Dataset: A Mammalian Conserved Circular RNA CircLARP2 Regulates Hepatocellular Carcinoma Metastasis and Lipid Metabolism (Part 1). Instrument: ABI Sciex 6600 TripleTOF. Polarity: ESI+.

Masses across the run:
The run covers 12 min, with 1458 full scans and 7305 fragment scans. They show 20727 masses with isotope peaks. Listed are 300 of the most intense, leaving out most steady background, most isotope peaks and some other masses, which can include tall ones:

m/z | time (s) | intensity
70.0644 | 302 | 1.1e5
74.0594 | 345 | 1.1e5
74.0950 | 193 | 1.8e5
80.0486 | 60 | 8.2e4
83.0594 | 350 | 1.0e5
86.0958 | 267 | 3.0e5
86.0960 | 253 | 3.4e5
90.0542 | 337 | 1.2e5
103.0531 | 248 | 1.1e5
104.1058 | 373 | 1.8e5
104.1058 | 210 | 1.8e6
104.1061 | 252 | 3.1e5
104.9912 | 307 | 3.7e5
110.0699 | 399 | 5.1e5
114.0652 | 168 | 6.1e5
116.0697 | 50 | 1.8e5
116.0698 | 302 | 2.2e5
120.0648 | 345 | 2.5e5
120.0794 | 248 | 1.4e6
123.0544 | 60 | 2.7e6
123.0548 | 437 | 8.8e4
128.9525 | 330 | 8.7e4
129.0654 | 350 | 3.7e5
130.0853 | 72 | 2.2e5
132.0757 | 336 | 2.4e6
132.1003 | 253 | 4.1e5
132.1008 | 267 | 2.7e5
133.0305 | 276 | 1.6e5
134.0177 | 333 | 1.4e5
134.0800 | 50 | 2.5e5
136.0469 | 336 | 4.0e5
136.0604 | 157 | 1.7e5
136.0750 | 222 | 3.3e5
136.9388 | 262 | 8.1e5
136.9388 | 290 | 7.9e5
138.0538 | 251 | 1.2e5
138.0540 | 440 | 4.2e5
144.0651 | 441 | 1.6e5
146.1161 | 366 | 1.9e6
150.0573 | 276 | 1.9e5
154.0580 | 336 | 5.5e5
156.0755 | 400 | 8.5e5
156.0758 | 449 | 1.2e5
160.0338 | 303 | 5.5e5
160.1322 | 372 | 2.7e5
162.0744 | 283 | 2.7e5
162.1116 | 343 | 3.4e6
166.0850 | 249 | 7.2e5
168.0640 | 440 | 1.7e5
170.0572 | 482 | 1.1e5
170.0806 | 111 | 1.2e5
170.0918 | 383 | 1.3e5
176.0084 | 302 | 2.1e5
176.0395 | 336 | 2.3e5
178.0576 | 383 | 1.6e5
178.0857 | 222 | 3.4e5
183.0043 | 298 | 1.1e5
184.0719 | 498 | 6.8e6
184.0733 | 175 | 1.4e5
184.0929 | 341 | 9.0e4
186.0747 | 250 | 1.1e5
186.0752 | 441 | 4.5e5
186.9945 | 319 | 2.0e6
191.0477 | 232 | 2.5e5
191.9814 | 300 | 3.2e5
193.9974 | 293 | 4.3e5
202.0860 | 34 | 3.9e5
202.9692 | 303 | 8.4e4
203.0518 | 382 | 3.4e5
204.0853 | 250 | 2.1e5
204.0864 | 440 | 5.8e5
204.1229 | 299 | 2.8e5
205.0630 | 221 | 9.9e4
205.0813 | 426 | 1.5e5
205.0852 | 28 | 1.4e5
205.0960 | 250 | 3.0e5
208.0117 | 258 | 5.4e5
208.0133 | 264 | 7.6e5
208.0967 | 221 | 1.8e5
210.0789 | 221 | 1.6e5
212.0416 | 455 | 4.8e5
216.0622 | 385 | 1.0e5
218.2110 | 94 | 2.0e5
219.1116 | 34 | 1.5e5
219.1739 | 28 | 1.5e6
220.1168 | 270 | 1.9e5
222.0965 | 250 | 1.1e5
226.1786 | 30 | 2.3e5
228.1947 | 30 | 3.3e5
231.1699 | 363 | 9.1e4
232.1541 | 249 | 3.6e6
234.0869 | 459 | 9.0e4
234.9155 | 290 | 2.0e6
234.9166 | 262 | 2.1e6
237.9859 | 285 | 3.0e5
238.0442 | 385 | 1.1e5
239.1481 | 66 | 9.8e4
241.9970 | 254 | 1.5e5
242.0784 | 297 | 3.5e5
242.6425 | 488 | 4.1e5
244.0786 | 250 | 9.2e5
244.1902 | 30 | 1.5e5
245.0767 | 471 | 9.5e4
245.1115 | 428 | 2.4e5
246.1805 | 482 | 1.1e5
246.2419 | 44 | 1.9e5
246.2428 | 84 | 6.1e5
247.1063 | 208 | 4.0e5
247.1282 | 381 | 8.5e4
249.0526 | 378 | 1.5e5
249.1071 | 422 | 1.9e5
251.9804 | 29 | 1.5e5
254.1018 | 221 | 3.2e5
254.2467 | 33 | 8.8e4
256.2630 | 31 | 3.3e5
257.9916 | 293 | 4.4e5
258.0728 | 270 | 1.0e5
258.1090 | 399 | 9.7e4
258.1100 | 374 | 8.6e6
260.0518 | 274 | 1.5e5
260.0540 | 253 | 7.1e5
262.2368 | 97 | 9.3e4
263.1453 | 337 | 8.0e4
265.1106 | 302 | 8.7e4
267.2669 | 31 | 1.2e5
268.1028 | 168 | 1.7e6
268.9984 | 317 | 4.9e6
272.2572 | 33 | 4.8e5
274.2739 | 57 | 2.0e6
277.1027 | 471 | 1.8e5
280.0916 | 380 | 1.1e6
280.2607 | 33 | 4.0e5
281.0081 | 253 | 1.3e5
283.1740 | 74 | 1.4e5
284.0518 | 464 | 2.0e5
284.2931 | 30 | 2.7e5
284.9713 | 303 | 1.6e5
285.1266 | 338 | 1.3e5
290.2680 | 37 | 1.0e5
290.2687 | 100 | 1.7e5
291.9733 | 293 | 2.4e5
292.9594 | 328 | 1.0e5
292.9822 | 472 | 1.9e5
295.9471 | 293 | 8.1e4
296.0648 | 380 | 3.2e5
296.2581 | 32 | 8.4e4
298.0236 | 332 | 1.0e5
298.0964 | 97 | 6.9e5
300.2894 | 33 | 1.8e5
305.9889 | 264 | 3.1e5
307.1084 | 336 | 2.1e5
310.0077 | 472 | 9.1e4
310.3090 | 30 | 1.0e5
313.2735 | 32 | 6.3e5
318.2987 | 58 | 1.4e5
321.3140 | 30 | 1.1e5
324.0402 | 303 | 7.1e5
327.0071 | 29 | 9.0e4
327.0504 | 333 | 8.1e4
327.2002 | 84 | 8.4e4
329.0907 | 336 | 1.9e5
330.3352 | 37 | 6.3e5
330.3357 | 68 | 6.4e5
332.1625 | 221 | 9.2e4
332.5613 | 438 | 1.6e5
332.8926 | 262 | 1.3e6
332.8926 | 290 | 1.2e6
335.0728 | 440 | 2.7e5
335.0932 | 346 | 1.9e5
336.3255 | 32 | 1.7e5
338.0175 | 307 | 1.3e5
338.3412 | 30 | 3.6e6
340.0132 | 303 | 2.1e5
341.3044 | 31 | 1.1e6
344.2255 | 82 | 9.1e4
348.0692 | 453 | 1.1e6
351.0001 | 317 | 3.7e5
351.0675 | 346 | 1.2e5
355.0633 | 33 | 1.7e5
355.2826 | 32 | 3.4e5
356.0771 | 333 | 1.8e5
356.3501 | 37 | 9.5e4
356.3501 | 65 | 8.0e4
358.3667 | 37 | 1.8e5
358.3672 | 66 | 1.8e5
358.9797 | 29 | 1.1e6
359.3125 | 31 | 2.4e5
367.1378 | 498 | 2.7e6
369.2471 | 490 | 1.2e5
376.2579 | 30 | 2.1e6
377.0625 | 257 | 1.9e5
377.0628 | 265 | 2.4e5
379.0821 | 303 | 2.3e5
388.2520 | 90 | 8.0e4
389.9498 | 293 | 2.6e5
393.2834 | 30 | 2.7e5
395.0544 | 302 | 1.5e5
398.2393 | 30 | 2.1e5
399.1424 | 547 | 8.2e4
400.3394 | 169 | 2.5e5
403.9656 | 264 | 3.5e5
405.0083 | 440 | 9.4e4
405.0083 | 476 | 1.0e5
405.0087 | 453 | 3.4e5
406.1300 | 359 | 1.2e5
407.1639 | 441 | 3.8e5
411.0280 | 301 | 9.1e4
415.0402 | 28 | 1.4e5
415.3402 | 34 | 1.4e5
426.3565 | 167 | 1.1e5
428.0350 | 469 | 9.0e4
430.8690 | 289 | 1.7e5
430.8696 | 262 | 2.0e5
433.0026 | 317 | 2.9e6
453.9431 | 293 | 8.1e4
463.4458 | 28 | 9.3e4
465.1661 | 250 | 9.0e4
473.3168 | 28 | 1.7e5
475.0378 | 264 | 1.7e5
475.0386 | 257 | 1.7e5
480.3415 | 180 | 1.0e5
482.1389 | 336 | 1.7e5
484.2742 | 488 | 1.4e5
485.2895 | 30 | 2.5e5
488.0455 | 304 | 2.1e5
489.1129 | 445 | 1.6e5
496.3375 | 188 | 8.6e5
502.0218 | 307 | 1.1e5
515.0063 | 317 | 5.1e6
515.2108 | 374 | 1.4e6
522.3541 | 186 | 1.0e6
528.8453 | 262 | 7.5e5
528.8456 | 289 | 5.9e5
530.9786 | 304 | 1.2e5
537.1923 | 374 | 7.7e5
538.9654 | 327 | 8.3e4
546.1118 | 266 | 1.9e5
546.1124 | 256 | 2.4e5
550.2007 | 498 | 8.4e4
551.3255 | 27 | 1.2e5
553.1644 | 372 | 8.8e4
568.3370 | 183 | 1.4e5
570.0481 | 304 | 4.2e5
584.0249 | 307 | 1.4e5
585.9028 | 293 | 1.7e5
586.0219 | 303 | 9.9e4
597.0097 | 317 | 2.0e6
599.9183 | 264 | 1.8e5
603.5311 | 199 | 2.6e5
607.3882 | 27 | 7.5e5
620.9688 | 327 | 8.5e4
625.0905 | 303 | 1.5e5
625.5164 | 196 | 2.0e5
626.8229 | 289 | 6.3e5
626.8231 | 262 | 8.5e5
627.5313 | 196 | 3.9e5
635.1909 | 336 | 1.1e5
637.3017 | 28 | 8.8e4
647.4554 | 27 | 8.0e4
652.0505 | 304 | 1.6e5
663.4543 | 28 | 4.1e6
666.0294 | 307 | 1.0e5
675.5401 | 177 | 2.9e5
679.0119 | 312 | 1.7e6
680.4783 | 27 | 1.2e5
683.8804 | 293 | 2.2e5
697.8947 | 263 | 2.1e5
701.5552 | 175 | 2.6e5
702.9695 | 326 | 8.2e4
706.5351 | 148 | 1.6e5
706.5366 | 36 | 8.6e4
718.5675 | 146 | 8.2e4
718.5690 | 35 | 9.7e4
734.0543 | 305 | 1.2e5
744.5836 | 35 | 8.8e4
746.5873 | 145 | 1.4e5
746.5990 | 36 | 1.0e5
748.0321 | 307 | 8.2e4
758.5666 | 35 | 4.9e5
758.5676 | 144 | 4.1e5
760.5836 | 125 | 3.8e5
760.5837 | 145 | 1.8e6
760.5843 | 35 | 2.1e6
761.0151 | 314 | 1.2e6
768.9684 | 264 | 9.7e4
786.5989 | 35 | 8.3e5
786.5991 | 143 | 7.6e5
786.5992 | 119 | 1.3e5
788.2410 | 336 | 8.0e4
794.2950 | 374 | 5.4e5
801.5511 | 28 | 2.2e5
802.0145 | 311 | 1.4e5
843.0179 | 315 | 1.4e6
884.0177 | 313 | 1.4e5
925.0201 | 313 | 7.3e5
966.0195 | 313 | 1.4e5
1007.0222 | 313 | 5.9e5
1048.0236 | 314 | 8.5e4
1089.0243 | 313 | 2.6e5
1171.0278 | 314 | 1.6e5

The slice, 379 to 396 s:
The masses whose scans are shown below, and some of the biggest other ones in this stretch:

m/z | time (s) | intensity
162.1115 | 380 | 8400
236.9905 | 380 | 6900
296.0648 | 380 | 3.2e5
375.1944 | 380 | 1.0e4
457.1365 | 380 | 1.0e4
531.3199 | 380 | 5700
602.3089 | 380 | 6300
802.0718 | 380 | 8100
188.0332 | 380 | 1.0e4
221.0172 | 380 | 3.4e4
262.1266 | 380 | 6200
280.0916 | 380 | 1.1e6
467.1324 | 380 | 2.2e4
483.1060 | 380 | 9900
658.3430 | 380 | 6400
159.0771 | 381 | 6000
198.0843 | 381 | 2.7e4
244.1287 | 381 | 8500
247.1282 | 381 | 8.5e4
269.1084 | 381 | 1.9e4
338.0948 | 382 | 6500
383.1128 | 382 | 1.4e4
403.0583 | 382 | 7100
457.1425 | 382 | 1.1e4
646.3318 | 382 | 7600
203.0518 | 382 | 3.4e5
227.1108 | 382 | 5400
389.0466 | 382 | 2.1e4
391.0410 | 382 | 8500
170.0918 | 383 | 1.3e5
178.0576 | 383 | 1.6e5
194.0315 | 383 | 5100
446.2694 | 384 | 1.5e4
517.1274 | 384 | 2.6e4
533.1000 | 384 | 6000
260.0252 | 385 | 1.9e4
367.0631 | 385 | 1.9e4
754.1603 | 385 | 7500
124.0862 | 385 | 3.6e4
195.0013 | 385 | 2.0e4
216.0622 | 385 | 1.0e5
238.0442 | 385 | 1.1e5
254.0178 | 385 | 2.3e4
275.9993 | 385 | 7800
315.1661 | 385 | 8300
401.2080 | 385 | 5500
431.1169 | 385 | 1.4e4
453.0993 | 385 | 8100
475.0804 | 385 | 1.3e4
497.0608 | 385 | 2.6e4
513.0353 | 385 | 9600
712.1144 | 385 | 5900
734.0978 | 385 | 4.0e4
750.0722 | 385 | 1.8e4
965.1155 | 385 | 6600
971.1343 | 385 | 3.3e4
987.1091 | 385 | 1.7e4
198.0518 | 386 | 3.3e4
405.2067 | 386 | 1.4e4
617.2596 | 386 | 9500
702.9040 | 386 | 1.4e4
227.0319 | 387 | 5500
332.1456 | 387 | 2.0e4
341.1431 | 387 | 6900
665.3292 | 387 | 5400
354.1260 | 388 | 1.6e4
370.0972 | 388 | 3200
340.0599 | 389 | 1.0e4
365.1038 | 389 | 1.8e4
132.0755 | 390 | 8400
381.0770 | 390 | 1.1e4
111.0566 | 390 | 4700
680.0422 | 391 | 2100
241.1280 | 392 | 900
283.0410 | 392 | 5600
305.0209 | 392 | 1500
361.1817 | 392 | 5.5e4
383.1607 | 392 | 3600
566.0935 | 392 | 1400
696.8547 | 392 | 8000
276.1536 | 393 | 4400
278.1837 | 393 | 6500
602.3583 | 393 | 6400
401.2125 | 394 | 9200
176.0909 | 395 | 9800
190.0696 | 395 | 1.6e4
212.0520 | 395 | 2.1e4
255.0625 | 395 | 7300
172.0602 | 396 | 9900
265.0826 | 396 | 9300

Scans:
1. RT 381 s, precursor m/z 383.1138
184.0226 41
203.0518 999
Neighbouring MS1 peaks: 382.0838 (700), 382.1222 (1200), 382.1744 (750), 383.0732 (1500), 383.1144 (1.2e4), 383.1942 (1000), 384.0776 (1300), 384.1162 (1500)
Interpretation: Best ion formula, uncertain: C12H24NaO12+. Another ion of the same compound would help confirm this.
Assigned peaks:
m/z 203.0518 C6H12NaO6+ (C6H12O6 lost)

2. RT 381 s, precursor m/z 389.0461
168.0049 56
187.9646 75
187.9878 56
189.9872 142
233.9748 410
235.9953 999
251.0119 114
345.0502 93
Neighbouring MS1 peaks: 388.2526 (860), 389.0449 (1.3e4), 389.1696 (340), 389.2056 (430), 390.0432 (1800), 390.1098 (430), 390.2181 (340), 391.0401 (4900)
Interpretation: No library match. No confident formula.

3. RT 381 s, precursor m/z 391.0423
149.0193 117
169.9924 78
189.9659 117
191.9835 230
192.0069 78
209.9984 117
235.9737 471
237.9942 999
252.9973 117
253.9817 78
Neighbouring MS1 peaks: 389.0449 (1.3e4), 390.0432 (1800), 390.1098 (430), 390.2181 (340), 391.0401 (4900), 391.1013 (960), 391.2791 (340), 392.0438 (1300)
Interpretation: Likely inorganic or metal-containing ion. A better scan would help confirm this.

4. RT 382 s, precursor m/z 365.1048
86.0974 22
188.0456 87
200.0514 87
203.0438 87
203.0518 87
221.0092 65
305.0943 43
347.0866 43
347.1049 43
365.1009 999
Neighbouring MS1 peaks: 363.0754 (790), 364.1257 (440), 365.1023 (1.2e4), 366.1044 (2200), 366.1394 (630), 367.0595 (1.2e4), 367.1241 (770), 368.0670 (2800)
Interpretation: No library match. No confident formula. Neutral losses: C6H10O5 to 203.0518. Small ions: 86.0974 C5H12N+. Possible markers: 86.0974 (leucine or isoleucine immonium).

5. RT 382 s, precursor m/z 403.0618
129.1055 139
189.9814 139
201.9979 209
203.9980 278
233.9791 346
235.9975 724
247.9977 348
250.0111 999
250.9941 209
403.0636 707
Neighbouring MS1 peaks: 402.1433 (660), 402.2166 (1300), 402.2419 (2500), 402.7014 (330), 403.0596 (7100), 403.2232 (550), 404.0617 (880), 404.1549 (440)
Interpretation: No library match. No confident formula.

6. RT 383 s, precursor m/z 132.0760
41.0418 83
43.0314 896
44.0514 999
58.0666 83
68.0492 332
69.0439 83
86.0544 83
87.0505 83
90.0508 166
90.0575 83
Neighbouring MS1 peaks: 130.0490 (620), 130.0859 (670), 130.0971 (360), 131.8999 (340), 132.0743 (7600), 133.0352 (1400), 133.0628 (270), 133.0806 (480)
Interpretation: Best ion formula, uncertain: C4H10N3O2+. This spectrum alone may not be enough to confirm it. Much of the strong signal is not assigned to this ion.

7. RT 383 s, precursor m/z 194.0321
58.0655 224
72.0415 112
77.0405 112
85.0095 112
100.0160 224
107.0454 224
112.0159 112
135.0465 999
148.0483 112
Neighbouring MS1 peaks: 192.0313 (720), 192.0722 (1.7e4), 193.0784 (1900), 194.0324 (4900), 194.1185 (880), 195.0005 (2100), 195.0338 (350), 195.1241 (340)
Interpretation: The ion is C6H9KN3O2+. Another ion of the same compound would help confirm this. Much of the strong signal is not assigned to this ion.

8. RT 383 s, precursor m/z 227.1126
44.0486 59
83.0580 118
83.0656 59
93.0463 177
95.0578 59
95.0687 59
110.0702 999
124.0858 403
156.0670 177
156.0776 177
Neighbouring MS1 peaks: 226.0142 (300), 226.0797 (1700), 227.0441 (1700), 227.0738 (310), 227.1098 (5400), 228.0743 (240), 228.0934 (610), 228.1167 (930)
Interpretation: Likely formula C9H14N4O3 ([M+H]+, ion C9H15N4O3+). Class: Carboxylic acids and derivatives.
Assigned peaks:
m/z 124.0858 C6H10N3+ (C3H5NO3 lost)
m/z 110.0702 C5H8N3+ (C4H7NO3 lost)
m/z 44.0486 C2H6N+ (C7H9N3O3 lost)

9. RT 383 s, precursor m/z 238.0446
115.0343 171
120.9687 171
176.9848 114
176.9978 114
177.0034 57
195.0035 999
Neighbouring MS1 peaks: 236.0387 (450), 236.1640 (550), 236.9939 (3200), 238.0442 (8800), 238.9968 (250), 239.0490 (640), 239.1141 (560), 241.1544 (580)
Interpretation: [M+Na]+ of C5H14NO6P; best candidate, uncertain: glycerol-3-phosphoethanolamine, NCCOP(=O)(O)OCC(O)CO. A better scan would help confirm this.
Assigned peaks:
m/z 195.0035 C3H9NaO6P+ (C2H5N lost)
m/z 120.9687 C2H2O4P+
Possible structures for C5H14NO6P [M+Na]+ (probability):
glycerol-3-phosphoethanolamine, NCCOP(=O)(O)OCC(O)CO 57%
not listed 43%

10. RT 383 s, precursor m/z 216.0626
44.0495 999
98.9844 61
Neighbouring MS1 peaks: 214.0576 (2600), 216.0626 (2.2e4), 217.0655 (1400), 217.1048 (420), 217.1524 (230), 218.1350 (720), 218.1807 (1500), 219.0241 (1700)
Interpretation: Appears at about the same time as scan 9, and the two masses fit one molecule, C5H14NO6P, as [M+Na]+ there and [M+H]+ here. Likely glycerol-3-phosphoethanolamine, NCCOP(=O)(O)OCC(O)CO (C5H14NO6P, [M+H]+).
Assigned peaks:
m/z 98.9844 H4O4P+ (C5H11NO2 lost)
m/z 44.0495 C2H6N+ (C3H9O6P lost)
Possible structures for C5H14NO6P [M+H]+ (probability):
glycerol-3-phosphoethanolamine, NCCOP(=O)(O)OCC(O)CO 77%
not listed 23%

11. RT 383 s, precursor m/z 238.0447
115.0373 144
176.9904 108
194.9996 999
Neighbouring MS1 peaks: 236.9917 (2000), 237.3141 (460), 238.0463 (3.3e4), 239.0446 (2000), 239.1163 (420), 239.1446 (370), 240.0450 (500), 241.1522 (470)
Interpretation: Elutes with scan 10, and the two masses fit one molecule, C5H14NO6P, as [M+H]+ there and [M+Na]+ here. The ion is then C5H14NNaO6P+.

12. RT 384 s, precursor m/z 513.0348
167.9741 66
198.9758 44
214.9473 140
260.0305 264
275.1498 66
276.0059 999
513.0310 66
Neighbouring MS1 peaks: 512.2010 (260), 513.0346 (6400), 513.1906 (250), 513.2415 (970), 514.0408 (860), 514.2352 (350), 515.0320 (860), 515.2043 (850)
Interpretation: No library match. Tentative formulas, best first: C12H20N4NaO13P2+, score 0.25.

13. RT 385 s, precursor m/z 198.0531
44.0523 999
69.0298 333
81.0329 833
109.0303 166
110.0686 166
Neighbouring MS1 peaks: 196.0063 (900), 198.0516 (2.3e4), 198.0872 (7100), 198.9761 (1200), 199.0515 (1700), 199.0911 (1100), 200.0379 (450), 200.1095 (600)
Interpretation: The ion is C5H13NO5P+. Another ion of the same compound would help confirm this. Much of the strong signal is not assigned to this ion.

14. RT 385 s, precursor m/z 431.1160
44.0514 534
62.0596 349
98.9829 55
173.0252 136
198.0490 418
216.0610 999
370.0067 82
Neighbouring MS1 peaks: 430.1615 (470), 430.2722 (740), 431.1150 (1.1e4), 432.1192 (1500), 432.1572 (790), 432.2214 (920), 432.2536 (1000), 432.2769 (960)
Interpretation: Elutes with scan 10, and the two masses fit one molecule, C5H14NO6P, as [M+H]+ there and [2M+H]+ here. The ion is then C10H29N2O12P2+.
Assigned peaks:
m/z 216.0610 C5H15NO6P+
m/z 98.9829 H4O4P+
m/z 62.0596 C2H8NO+

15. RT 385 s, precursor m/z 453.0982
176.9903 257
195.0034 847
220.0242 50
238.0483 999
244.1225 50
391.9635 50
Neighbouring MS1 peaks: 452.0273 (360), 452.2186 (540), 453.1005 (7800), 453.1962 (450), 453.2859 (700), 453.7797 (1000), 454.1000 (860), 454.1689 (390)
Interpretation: Elutes with scan 10, and together they fit one molecule, C5H14NO6P, as [M+H]+ there and [2M+Na]+ here. So this ion is probably C10H28N2NaO12P2+.
Assigned peaks:
m/z 244.1225 C8H24NO3P2+
m/z 238.0483 C7H13NO6P+

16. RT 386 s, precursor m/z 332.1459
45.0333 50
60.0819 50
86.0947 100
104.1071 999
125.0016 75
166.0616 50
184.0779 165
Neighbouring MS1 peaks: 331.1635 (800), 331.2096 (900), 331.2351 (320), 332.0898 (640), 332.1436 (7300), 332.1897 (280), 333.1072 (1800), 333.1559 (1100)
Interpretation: Likely formula C11H26NO8P ([M+H]+, ion C11H27NO8P+).
Assigned peaks:
m/z 166.0616 C5H13NO3P+ (C6H14O5 lost)
m/z 104.1071 C5H14NO+
m/z 60.0819 C3H10N+
m/z 45.0333 C2H5O+
Possible structures for C11H26NO8P [M+H]+ (probability):
C[N+](C)(C)CCOP(=O)([O-])OCC(O)COCC(O)CO (in silico) 17%
not listed 83%

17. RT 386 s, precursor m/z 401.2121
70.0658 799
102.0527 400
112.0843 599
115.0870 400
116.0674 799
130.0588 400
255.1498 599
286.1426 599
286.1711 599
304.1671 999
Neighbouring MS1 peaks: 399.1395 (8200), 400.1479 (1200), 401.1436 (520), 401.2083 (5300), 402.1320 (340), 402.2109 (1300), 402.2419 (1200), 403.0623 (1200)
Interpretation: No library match. No confident formula. Small ions: 115.0870 C5H11N2O+, 70.0658 C4H8N+. Possible markers: 70.0658 (proline immonium).

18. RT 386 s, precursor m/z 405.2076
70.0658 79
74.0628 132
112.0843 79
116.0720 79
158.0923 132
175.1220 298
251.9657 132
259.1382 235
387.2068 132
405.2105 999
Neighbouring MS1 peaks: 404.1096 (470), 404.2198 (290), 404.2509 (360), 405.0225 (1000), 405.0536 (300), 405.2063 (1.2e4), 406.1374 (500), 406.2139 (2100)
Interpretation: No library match. No confident formula. Small ions: 70.0658 C4H8N+. Possible markers: 70.0658 (proline immonium).

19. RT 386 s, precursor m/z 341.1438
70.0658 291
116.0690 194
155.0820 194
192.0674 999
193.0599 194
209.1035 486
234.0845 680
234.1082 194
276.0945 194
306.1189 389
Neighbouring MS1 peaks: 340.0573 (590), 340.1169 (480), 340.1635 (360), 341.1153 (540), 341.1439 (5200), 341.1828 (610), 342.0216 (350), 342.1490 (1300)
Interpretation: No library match. No confident formula. Neutral losses: C5H8O4 to 209.1035. Small ions: 116.0690 C5H10NO2+, 70.0658 C4H8N+. Possible markers: 70.0658 (proline immonium).

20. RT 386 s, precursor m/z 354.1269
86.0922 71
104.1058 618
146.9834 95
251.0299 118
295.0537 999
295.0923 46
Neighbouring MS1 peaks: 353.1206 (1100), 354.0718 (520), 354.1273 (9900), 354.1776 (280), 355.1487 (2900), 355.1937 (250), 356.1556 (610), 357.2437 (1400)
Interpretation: Elutes with scan 16, and the two masses fit one molecule, C11H26NO8P, as [M+H]+ there and [M+Na]+ here. The ion is then C11H26NNaO8P+.
Assigned peaks:
m/z 295.0537 C8H17NaO8P+ (C3H9N lost)
m/z 251.0299 C6H13NaO7P+ (C5H13NO lost)
m/z 146.9834 C4H4O4P+
m/z 104.1058 C5H14NO+

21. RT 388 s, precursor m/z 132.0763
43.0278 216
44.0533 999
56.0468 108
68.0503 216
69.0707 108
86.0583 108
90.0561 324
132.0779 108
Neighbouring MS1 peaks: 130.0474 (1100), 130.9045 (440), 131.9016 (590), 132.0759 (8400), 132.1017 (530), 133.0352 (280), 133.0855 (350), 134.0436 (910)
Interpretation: The ion is C4H10N3O2+. A better scan would help confirm this. Much of the strong signal is not assigned to this ion.

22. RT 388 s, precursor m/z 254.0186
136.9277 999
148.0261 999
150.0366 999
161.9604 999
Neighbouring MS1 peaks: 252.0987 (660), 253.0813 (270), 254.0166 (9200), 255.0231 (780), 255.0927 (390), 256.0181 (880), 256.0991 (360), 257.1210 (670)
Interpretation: Comes out with scan 10, and the two masses fit one molecule, C5H14NO6P, as [M+H]+ there and [M+K]+ here. So this ion is probably C5H14KNO6P+.

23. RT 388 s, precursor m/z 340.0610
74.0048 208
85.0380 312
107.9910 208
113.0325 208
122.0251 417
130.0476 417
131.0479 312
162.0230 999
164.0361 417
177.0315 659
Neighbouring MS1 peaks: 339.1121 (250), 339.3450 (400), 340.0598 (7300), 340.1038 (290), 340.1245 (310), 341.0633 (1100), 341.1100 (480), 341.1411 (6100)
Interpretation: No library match. No confident formula.

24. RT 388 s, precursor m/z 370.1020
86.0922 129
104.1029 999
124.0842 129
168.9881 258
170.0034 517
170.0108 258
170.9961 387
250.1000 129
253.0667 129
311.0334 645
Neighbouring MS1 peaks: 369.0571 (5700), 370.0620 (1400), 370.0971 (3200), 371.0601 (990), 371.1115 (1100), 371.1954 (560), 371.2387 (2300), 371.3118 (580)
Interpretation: Best ion formula, uncertain: C11H26KNO8P+. Another ion of the same compound would help confirm this. Much of the strong signal is not assigned to this ion.

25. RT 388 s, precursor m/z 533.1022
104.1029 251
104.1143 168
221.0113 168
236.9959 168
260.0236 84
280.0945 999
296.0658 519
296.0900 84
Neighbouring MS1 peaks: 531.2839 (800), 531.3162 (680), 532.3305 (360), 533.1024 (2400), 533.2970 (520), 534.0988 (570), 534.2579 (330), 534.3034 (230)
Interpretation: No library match. Tentative formulas, best first: C15H27N4O13P2+, score 0.13.

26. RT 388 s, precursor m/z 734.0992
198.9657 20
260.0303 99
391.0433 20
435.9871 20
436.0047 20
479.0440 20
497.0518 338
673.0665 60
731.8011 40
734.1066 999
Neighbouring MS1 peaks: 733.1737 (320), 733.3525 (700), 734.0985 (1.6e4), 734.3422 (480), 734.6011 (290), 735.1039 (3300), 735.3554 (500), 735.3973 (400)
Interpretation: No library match. Tentative formulas, best first: C27H29NO21P+, score 0.13.

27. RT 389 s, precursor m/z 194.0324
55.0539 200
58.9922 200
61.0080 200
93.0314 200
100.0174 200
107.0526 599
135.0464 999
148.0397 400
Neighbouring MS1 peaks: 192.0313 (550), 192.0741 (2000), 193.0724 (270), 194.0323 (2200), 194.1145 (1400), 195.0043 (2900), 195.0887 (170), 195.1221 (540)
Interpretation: Best ion formula, uncertain: C6H9KN3O2+. Another ion of the same compound would help confirm this. Much of the strong signal is not assigned to this ion.

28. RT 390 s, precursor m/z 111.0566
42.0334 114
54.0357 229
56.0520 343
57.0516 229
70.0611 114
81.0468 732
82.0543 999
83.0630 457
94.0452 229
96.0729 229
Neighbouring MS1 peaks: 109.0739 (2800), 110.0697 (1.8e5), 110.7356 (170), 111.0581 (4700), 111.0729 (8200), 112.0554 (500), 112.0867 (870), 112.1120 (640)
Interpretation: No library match. No confident formula. Neutral losses: CH2O to 81.0468. Small ions: 42.0334 C2H4N+. The spectrum may be mixed.

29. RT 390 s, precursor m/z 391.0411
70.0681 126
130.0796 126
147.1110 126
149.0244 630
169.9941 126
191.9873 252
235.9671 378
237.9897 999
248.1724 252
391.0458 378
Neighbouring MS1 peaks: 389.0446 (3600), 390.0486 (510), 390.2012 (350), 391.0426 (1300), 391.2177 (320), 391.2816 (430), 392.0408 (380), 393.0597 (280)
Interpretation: Likely inorganic or metal-containing ion. A better scan would help confirm this.

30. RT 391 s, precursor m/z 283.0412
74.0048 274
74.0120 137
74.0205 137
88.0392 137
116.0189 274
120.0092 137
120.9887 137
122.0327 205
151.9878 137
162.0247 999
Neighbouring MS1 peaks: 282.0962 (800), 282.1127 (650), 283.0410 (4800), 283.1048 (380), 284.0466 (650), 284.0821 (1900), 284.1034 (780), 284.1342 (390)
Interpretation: Best ion formula, uncertain: C8H15N2O5S2+.

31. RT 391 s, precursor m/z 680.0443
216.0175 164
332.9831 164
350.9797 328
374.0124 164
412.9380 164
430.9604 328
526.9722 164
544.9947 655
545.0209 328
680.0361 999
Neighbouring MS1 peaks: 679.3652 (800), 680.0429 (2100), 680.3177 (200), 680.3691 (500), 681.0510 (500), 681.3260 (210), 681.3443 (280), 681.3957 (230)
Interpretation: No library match. No confident formula. The spectrum may be mixed.

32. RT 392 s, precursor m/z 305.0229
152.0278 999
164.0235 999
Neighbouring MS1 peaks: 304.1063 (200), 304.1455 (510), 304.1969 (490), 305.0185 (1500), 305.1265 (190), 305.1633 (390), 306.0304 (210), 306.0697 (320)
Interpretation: [M+Na]+ of C8H14N2O5S2; best candidate, uncertain: n-monoacetylcystine, CC(=O)NC(CSSCC(N)C(=O)O)C(=O)O. Class: Carboxylic acids and derivatives. Another ion of the same compound would help confirm this.

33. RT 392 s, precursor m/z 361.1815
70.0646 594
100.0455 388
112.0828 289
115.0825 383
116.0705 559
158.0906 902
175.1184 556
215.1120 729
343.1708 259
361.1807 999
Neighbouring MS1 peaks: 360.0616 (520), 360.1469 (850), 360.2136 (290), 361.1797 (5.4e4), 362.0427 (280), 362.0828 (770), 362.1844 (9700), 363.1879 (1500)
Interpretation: Likely formula C13H24N6O6 ([M+H]+, ion C13H25N6O6+). A better scan would help confirm this.
Assigned peaks:
m/z 361.1807 C13H25N6O6+ precursor
m/z 343.1708 C13H23N6O5+ (H2O lost)
m/z 215.1120 C8H15N4O3+ (C5H10N2O3 lost)
m/z 175.1184 C6H15N4O2+ (C7H10N2O4 lost)
m/z 116.0705 C5H10NO2+
m/z 70.0646 C4H8N+

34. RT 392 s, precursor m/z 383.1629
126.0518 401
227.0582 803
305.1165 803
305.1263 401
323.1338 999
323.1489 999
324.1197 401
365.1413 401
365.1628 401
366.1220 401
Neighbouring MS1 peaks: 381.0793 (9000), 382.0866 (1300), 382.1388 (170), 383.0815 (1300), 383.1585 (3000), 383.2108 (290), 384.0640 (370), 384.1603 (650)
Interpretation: Comes out with scan 33, and together they fit one molecule, C13H24N6O6, as [M+H]+ there and [M+Na]+ here. The ion is then C13H24N6NaO6+.
Assigned peaks:
m/z 323.1338 C12H20N4NaO5+ (CH4N2O lost)
m/z 305.1165 C7H18N6NaO6+ (C6H6 lost)

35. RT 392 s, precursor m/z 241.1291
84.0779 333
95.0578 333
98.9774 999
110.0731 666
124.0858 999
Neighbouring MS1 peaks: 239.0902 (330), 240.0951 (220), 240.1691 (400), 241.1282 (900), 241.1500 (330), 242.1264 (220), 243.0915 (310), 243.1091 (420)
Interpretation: Best ion formula, uncertain: C10H17N4O3+. The spectrum may be mixed.
Assigned peaks:
m/z 124.0858 C6H10N3+ (C4H7NO3 lost)
Possible structures for C10H16N4O3 [M+H]+ (probability):
Homocarnosine, NCCCC(=O)NC(Cc1cnc[nH]1)C(=O)O 34%
not listed 66%

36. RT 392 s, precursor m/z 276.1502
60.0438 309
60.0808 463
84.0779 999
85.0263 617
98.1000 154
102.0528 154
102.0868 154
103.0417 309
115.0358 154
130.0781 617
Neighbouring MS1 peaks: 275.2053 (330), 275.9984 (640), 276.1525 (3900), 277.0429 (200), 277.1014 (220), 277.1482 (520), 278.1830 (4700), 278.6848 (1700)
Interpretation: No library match. No confident formula. Small ions: 60.0808 C3H10N+, 60.0438 C2H6NO+.

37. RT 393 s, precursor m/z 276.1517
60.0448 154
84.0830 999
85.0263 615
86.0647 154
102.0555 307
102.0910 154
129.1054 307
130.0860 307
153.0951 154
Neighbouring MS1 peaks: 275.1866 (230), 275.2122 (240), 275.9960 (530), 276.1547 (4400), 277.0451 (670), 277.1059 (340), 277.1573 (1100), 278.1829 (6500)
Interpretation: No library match. No confident formula. Small ions: 60.0448 C2H6NO+.

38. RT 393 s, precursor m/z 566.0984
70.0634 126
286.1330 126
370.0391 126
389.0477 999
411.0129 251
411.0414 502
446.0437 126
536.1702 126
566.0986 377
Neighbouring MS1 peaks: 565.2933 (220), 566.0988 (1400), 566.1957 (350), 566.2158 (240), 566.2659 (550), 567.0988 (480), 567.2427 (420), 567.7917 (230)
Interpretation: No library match. Tentative formulas, best first: C31H21NO8P+, score 0.25. The spectrum may be mixed.

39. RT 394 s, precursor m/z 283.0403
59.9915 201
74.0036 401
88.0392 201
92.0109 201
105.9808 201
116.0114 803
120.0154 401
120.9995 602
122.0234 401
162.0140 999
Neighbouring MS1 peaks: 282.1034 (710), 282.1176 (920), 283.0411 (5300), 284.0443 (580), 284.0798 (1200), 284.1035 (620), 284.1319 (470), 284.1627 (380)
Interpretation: Comes out with scan 32, and together they fit one molecule, C8H14N2O5S2, as [M+Na]+ there and [M+H]+ here. That would make the ion C8H15N2O5S2+.
Assigned peaks:
m/z 122.0234 C6H4NO2+
m/z 88.0392 C3H6NO2+ (C5H9NO3S2 lost)
m/z 59.9915 CH2NS+

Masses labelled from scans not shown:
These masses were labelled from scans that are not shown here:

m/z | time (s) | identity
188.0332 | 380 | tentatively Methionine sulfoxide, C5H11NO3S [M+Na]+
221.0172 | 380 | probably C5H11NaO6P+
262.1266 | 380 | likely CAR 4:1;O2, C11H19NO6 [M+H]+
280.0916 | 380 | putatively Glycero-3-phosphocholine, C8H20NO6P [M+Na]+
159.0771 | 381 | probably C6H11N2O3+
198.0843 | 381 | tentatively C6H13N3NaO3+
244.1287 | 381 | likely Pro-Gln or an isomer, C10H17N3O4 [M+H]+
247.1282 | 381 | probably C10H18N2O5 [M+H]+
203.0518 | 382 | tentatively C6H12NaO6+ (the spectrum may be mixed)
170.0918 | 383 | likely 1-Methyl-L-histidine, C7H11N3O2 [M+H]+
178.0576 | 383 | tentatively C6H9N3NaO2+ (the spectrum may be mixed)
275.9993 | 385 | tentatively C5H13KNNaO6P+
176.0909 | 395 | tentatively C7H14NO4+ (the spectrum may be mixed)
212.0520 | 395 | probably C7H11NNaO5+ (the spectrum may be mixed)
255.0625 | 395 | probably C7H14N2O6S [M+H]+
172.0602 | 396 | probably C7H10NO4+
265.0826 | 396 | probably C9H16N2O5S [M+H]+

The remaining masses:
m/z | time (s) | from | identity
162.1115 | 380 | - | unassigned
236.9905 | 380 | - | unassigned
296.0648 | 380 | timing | probably [M+K]+ of the molecule that gives 280.0916 (putatively Glycero-3-phosphocholine)
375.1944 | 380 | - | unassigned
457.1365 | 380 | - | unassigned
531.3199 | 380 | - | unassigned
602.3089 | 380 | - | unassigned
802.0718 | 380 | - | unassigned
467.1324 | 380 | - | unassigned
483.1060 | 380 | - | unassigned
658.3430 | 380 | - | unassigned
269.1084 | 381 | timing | probably [M+Na]+ of the molecule that gives 247.1282 (C10H18N2O5)
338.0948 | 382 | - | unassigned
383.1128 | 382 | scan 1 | tentatively C12H24NaO12+
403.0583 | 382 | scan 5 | unassigned
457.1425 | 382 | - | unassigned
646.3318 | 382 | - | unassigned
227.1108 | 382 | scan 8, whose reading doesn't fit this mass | unassigned
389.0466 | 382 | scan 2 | unassigned
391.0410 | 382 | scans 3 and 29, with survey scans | probably an isotope peak of 389.0466
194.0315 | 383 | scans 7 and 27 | probably C6H9KN3O2+ (the spectrum may be mixed)
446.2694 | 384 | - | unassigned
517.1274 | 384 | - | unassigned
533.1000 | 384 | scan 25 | unassigned
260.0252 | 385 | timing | probably [M+2Na-H]+ of the molecule that gives 216.0622 (likely glycerol-3-phosphoethanolamine)
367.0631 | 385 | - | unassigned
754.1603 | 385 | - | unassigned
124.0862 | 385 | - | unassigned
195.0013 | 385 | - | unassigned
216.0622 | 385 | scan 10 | likely glycerol-3-phosphoethanolamine, C5H14NO6P [M+H]+
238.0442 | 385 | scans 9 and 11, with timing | probably [M+Na]+ of the molecule that gives 216.0622 (likely glycerol-3-phosphoethanolamine)
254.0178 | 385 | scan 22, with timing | probably [M+K]+ of the molecule that gives 216.0622 (likely glycerol-3-phosphoethanolamine)
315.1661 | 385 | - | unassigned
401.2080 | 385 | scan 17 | unassigned
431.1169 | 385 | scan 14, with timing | probably [2M+H]+ of the molecule that gives 216.0622 (likely glycerol-3-phosphoethanolamine)
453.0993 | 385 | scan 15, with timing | probably [2M+Na]+ of the molecule that gives 216.0622 (likely glycerol-3-phosphoethanolamine)
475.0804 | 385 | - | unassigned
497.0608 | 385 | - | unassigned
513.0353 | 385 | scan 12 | unassigned
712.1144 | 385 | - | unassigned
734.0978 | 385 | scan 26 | unassigned
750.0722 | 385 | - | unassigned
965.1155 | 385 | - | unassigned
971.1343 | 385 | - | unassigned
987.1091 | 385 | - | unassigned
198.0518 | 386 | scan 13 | probably C5H13NO5P+ (the spectrum may be mixed)
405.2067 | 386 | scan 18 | unassigned
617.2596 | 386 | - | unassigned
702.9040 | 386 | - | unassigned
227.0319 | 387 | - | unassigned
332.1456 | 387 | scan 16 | probably C11H26NO8P [M+H]+
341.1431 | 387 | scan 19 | unassigned
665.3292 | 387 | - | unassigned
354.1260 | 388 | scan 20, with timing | probably [M+Na]+ of the molecule that gives 332.1456 (C11H26NO8P)
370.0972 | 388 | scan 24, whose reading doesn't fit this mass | unassigned
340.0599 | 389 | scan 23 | unassigned
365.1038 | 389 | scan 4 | unassigned
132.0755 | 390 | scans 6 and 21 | tentatively C4H10N3O2+ (the spectrum may be mixed)
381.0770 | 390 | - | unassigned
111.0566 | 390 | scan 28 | unassigned
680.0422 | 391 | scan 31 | unassigned
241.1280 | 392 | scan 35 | tentatively C10H17N4O3+ (the spectrum may be mixed)
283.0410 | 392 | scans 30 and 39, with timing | probably [M+H]+ of the molecule that gives 305.0209 (tentatively n-monoacetylcystine)
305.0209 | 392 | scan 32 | tentatively n-monoacetylcystine, C8H14N2O5S2 [M+Na]+
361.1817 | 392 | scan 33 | probably C13H24N6O6 [M+H]+
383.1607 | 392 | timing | probably [M+Na]+ of the molecule that gives 361.1817 (C13H24N6O6)
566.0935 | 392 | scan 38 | unassigned
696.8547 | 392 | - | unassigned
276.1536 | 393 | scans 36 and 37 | unassigned
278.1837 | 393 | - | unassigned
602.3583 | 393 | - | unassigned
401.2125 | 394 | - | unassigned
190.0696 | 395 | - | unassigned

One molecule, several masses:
- At 380 s, 2 masses probably come from one molecule, putatively Glycero-3-phosphocholine (C8H20NO6P): 280.0916 [M+Na]+ and 296.0648 [M+K]+.
- At 381 s, 2 masses probably come from one molecule, C10H18N2O5: 247.1282 [M+H]+ and 269.1084 [M+Na]+.
- At 385 s, 6 masses probably come from one molecule, likely glycerol-3-phosphoethanolamine (C5H14NO6P): 216.0622 [M+H]+, 238.0442 [M+Na]+, 254.0178 [M+K]+, 260.0252 [M+2Na-H]+, 431.1169 [2M+H]+ and 453.0993 [2M+Na]+.
- At 387 s, 2 masses probably come from one molecule, C11H26NO8P: 332.1456 [M+H]+ and 354.1260 [M+Na]+.
- At 392 s, 2 masses probably come from one molecule, tentatively n-monoacetylcystine (C8H14N2O5S2): 305.0209 [M+Na]+ and 283.0410 [M+H]+.
- At 392 s, 2 masses probably come from one molecule, C13H24N6O6: 361.1817 [M+H]+ and 383.1607 [M+Na]+.